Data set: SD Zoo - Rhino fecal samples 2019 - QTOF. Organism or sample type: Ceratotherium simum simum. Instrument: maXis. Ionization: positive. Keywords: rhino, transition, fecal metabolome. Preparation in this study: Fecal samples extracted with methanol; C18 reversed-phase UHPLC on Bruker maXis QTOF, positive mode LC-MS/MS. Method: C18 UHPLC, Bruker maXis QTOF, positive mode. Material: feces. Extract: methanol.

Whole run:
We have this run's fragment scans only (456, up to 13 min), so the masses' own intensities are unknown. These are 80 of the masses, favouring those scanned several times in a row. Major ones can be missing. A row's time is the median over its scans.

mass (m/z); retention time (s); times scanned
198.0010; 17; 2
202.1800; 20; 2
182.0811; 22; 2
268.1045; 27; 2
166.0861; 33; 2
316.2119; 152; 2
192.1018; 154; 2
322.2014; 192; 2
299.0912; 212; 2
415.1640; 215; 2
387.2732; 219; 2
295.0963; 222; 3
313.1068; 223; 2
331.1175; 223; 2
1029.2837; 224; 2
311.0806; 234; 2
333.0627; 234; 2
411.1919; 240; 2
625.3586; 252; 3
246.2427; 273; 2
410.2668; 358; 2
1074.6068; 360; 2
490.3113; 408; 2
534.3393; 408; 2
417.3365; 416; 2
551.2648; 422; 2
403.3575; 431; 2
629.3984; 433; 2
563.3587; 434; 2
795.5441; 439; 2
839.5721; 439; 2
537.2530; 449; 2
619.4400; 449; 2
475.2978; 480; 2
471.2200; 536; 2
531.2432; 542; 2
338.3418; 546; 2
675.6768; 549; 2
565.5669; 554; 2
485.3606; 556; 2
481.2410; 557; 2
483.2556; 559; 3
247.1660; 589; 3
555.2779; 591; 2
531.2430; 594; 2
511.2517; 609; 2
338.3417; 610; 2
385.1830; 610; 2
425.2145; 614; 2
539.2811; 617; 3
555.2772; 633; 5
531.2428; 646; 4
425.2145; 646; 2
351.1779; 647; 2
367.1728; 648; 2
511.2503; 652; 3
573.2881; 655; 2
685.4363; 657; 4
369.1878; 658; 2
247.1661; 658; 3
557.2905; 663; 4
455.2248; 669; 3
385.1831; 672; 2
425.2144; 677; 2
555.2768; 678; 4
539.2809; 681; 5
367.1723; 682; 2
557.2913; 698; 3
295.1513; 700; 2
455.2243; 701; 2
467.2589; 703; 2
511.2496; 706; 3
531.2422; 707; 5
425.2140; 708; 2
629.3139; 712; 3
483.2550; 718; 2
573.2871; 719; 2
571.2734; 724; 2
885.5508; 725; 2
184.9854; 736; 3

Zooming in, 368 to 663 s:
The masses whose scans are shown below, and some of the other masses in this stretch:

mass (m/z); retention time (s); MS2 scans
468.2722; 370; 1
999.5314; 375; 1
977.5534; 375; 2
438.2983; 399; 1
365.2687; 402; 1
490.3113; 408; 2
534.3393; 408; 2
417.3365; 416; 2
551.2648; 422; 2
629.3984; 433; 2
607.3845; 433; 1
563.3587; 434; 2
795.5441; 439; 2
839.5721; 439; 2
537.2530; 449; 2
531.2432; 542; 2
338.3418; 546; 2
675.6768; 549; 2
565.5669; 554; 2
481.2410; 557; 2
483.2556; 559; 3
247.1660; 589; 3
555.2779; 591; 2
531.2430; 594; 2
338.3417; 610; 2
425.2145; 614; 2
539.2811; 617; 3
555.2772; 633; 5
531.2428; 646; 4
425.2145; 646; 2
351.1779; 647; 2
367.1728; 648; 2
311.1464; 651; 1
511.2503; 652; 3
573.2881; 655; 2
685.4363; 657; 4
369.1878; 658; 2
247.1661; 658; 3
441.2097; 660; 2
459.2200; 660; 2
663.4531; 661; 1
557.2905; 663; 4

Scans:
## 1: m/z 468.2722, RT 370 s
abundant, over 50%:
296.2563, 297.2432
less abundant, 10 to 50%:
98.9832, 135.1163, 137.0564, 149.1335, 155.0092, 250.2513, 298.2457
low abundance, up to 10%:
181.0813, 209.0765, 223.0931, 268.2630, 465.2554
Tentatively the lipid LPS O-15:1 (C21H42NO8P, [M+H]+). (p = 0.76).
Fragment ions: 297.2432: C18H33O3+ | 296.2563: C18H34NO2+ | 268.2630: C17H34NO+ | 250.2513: C17H32N+ | 149.1335: C11H17+ | 135.1163: C10H15+ | 98.9832: H4O4P+

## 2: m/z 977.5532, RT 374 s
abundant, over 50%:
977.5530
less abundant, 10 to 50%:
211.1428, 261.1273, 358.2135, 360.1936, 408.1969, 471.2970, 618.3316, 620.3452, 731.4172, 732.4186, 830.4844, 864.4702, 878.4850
Tentatively Cyclolinopeptide E, CCC(C)C1NC(=O)C(Cc2ccccc2)NC(=O)C(C(C)CC)NC(=O)C2CCCN2C(=O)C(Cc2ccccc2)NC(=O)C(C(C)C)NC(=O)C(C(C)CC)NC(=O)C(CC[S+](C)[O-])NC1=O or a related isomer (C51H76N8O9S, [M+H]+). (p = 0.52). Likely class: Carboxylic acids and derivatives.
Fragment ions: 977.5530: C51H77N8O9S+ precursor | 878.4850: C46H68N7O8S+ loss of C5H9NO

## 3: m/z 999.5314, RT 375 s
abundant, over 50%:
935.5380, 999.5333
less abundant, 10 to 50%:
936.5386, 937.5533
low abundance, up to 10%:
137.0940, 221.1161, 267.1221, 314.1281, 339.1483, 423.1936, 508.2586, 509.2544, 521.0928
Appears at about the same time as scan 2, and the two masses fit one molecule, C51H76N8O9S, as [M+H]+ there and [M+Na]+ here. Tentatively Cyclolinopeptide E, CCC(C)C1NC(=O)C(Cc2ccccc2)NC(=O)C(C(C)CC)NC(=O)C2CCCN2C(=O)C(Cc2ccccc2)NC(=O)C(C(C)C)NC(=O)C(C(C)CC)NC(=O)C(CC[S+](C)[O-])NC1=O or a related isomer (C51H76N8O9S, [M+Na]+). (p = 0.51).
Fragment ions: 999.5333: C51H76N8NaO9S+ precursor | 937.5533: C50H74N8NaO8+ loss of CH2OS | 137.0940: C7H14NaO+

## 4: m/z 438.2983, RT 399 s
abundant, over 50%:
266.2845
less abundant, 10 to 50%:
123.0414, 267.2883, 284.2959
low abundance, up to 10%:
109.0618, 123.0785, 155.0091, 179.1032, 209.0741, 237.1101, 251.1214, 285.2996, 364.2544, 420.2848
Likely the lipid LPE O-16:1 (C21H44NO6P, [M+H]+). This scan alone may not settle the call. (p = 0.71).
Fragment ions: 420.2848: C21H43NO5P+ loss of H2O | 284.2959: C18H38NO+ | 266.2845: C18H36N+

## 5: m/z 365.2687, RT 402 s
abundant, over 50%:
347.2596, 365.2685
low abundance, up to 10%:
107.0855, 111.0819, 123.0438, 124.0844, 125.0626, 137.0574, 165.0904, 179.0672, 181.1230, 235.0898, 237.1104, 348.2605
Ion C22H37O4+, likely [M+H]+ of C22H36O4; structure open. This scan alone may not settle the call. (p = 0.86).
Fragment ions: 365.2685: C22H37O4+ precursor | 347.2596: C22H35O3+ loss of H2O | 181.1230: C11H17O2+ | 165.0904: C10H13O2+ | 107.0855: C8H11+
Ranked candidates for C22H36O4 [M+H]+: 2,4-dihydroxy-6-pentadecylbenzoic acid, CCCCCCCCCCCCCCCc1cc(O)cc(O)c1C(=O)O: 0.30 | 3-(3,7-dimethyloctyl)-2,4-dihydroxy-6-pentylbenzoic acid, CCCCCc1cc(O)c(CCC(C)CCCC(C)C)c(O)c1C(=O)O: 0.10 | something else: 0.60

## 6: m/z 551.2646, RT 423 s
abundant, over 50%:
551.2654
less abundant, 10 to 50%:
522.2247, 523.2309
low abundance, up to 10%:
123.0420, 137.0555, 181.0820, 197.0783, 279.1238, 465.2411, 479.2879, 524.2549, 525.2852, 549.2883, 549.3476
Best ion formula, uncertain: C33H35N4O4+. (p = 0.71). Likely class: Tetrapyrroles and derivatives. This scan alone may not settle the call.
Fragment ions: 551.2654: C33H35N4O4+ precursor | 524.2549: C32H34N3O4+ loss of HCN | 279.1238: C16H15N4O+
Ranked candidates for C33H34N4O4 [M+H]+: CCCC1=C(C)c2cc3nc(cc4[nH]c(cc5[nH]c6c(c1n2)C(=O)OC(=O)c6c5C)C(CC)C4C)C(C(C)=O)=C3C: 0.12 | CCC1=C(C)C2=NC1=CC1=NC3=C(C(=O)OC(=O)C3=C1C)C1=NC(=CC3=NC(=C2)C(CC)=C3C)C(C)C1CCCO (in silico): 0.03 | something else: 0.85

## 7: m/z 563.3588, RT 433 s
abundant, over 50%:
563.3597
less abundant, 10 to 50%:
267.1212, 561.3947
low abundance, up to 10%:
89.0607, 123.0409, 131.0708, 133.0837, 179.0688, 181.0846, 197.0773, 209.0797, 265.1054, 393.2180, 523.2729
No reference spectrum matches. No formula scored well. By mass alone: 89.0607 C4H9O2+.

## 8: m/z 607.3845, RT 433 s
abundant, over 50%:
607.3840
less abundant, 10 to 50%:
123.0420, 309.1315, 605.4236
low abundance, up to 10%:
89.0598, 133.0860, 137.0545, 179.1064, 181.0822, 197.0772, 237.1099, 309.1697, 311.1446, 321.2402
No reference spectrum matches. No formula scored well. By mass alone: 89.0598 C4H9O2+.

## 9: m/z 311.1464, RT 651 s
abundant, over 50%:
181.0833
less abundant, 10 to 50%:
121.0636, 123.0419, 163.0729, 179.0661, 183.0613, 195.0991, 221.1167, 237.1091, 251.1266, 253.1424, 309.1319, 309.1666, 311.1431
Best ion formula, uncertain: C14H24NaO6+. The call may need more than this one scan. (p = 0.59).
Fragment ions: 251.1266: C12H20NaO4+ loss of C2H4O2 | 163.0729: C8H12NaO2+ | 121.0636: C6H10NaO+

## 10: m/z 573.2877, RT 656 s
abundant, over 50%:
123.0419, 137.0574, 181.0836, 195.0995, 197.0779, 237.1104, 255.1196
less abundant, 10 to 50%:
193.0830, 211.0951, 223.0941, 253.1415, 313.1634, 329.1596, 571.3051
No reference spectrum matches. Tentative formulas, best first: C26H46NaO12+ 0.10.

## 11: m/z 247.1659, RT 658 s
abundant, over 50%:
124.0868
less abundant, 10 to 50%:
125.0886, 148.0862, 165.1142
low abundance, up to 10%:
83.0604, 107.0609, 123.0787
Best ion formula, uncertain: C12H19N6+. (p = 0.74).
Fragment ions: 165.1142: C8H13N4+ loss of C4H6N2 | 148.0862: C8H10N3+ loss of C4H9N3 | 124.0868: C6H10N3+ | 107.0609: C6H7N2+ | 83.0604: C4H7N2+

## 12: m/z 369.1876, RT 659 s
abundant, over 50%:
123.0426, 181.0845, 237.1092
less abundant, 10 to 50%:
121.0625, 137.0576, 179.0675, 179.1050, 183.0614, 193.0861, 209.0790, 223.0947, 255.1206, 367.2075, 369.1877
Best ion formula, uncertain: C19H29O7+. This scan alone may not settle the call.

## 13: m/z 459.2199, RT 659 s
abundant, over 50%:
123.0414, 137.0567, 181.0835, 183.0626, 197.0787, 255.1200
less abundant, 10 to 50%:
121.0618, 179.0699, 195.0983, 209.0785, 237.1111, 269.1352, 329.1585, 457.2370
Best ion formula, uncertain: C20H36NaO10+. This ion alone may not settle the call. (p = 0.80).
Fragment ions: 269.1352: C12H22NaO5+ | 183.0626: C7H12NaO4+ | 121.0618: C6H10NaO+

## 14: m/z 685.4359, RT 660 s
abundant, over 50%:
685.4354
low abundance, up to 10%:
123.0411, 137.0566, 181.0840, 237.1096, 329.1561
Composition C42H63NaO4P+; not identified further. This ion alone may not settle the call.

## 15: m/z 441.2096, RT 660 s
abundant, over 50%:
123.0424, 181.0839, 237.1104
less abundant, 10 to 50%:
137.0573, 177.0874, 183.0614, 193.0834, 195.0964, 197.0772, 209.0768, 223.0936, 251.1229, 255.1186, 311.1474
Ion C20H34NaO9+, likely [M+Na]+ of C20H34O9; structure open. This scan alone may not settle the call. (p = 0.80).
Fragment ions: 223.0936: C10H16NaO4+ | 177.0874: C9H14NaO2+

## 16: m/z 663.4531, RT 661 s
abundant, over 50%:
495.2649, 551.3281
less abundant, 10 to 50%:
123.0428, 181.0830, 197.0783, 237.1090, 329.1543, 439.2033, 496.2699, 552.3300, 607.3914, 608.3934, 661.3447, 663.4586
Tentatively Tris(2,4-di-tert-butylphenyl)phosphate, CC(C)(C)c1ccc(OP(=O)(Oc2ccc(C(C)(C)C)cc2C(C)(C)C)Oc2ccc(C(C)(C)C)cc2C(C)(C)C)c(C(C)(C)C)c1 or a related isomer (C42H63O4P, [M+H]+).

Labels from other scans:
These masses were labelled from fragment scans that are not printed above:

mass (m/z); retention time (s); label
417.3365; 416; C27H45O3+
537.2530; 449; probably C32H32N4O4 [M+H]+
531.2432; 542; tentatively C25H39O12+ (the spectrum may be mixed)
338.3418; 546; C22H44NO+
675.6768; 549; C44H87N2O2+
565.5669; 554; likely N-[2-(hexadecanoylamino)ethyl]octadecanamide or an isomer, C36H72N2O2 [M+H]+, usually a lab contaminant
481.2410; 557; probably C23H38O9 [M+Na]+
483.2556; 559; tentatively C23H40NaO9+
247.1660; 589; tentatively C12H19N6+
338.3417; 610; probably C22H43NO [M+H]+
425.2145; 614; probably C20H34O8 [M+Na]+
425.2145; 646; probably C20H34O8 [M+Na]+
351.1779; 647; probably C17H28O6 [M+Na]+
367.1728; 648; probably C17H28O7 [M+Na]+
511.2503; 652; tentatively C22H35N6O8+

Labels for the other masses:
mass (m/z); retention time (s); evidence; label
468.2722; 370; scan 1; tentatively LPS O-15:1, C21H42NO8P [M+H]+
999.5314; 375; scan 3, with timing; probably [M+Na]+ of the molecule that gives 977.5534 (tentatively Cyclolinopeptide E or an isomer)
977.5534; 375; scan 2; tentatively Cyclolinopeptide E or an isomer, C51H76N8O9S [M+H]+
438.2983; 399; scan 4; likely LPE O-16:1, C21H44NO6P [M+H]+
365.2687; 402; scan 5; probably C22H36O4 [M+H]+
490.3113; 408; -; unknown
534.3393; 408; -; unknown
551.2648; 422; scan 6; tentatively C33H35N4O4+
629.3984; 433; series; probably a PEG-type polymer or detergent, one of a series with steps of C2H4O
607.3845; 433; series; probably a PEG-type polymer or detergent, one of a series with steps of C2H4O
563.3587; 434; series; probably a PEG-type polymer or detergent, one of a series with steps of C2H4O
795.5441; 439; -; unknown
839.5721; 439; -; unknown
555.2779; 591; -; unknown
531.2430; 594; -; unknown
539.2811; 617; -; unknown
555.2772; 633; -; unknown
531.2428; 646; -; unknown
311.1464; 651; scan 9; tentatively C14H24NaO6+
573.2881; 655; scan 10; unknown
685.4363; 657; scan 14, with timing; probably [M+Na]+ of the molecule that gives 663.4531 (tentatively Tris(2,4-di-tert-butylphenyl)phosphate or an isomer), usually a lab contaminant
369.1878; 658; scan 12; tentatively C19H29O7+
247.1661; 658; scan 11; tentatively C12H19N6+
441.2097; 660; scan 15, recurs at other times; probably C20H34O9 [M+Na]+ (perhaps background, or a peak's tail)
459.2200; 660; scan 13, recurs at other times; tentatively C20H36NaO10+ (perhaps background, or a peak's tail)
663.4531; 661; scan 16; tentatively Tris(2,4-di-tert-butylphenyl)phosphate or an isomer, C42H63O4P [M+H]+, usually a lab contaminant
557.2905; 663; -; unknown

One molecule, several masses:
- At 375 s, 2 masses probably come from one molecule, tentatively Cyclolinopeptide E or an isomer (C51H76N8O9S): 977.5534 [M+H]+ and 999.5314 [M+Na]+.
- At 661 s, 2 masses probably come from one molecule, tentatively Tris(2,4-di-tert-butylphenyl)phosphate or an isomer (C42H63O4P), usually a lab contaminant: 663.4531 [M+H]+ and 685.4363 [M+Na]+.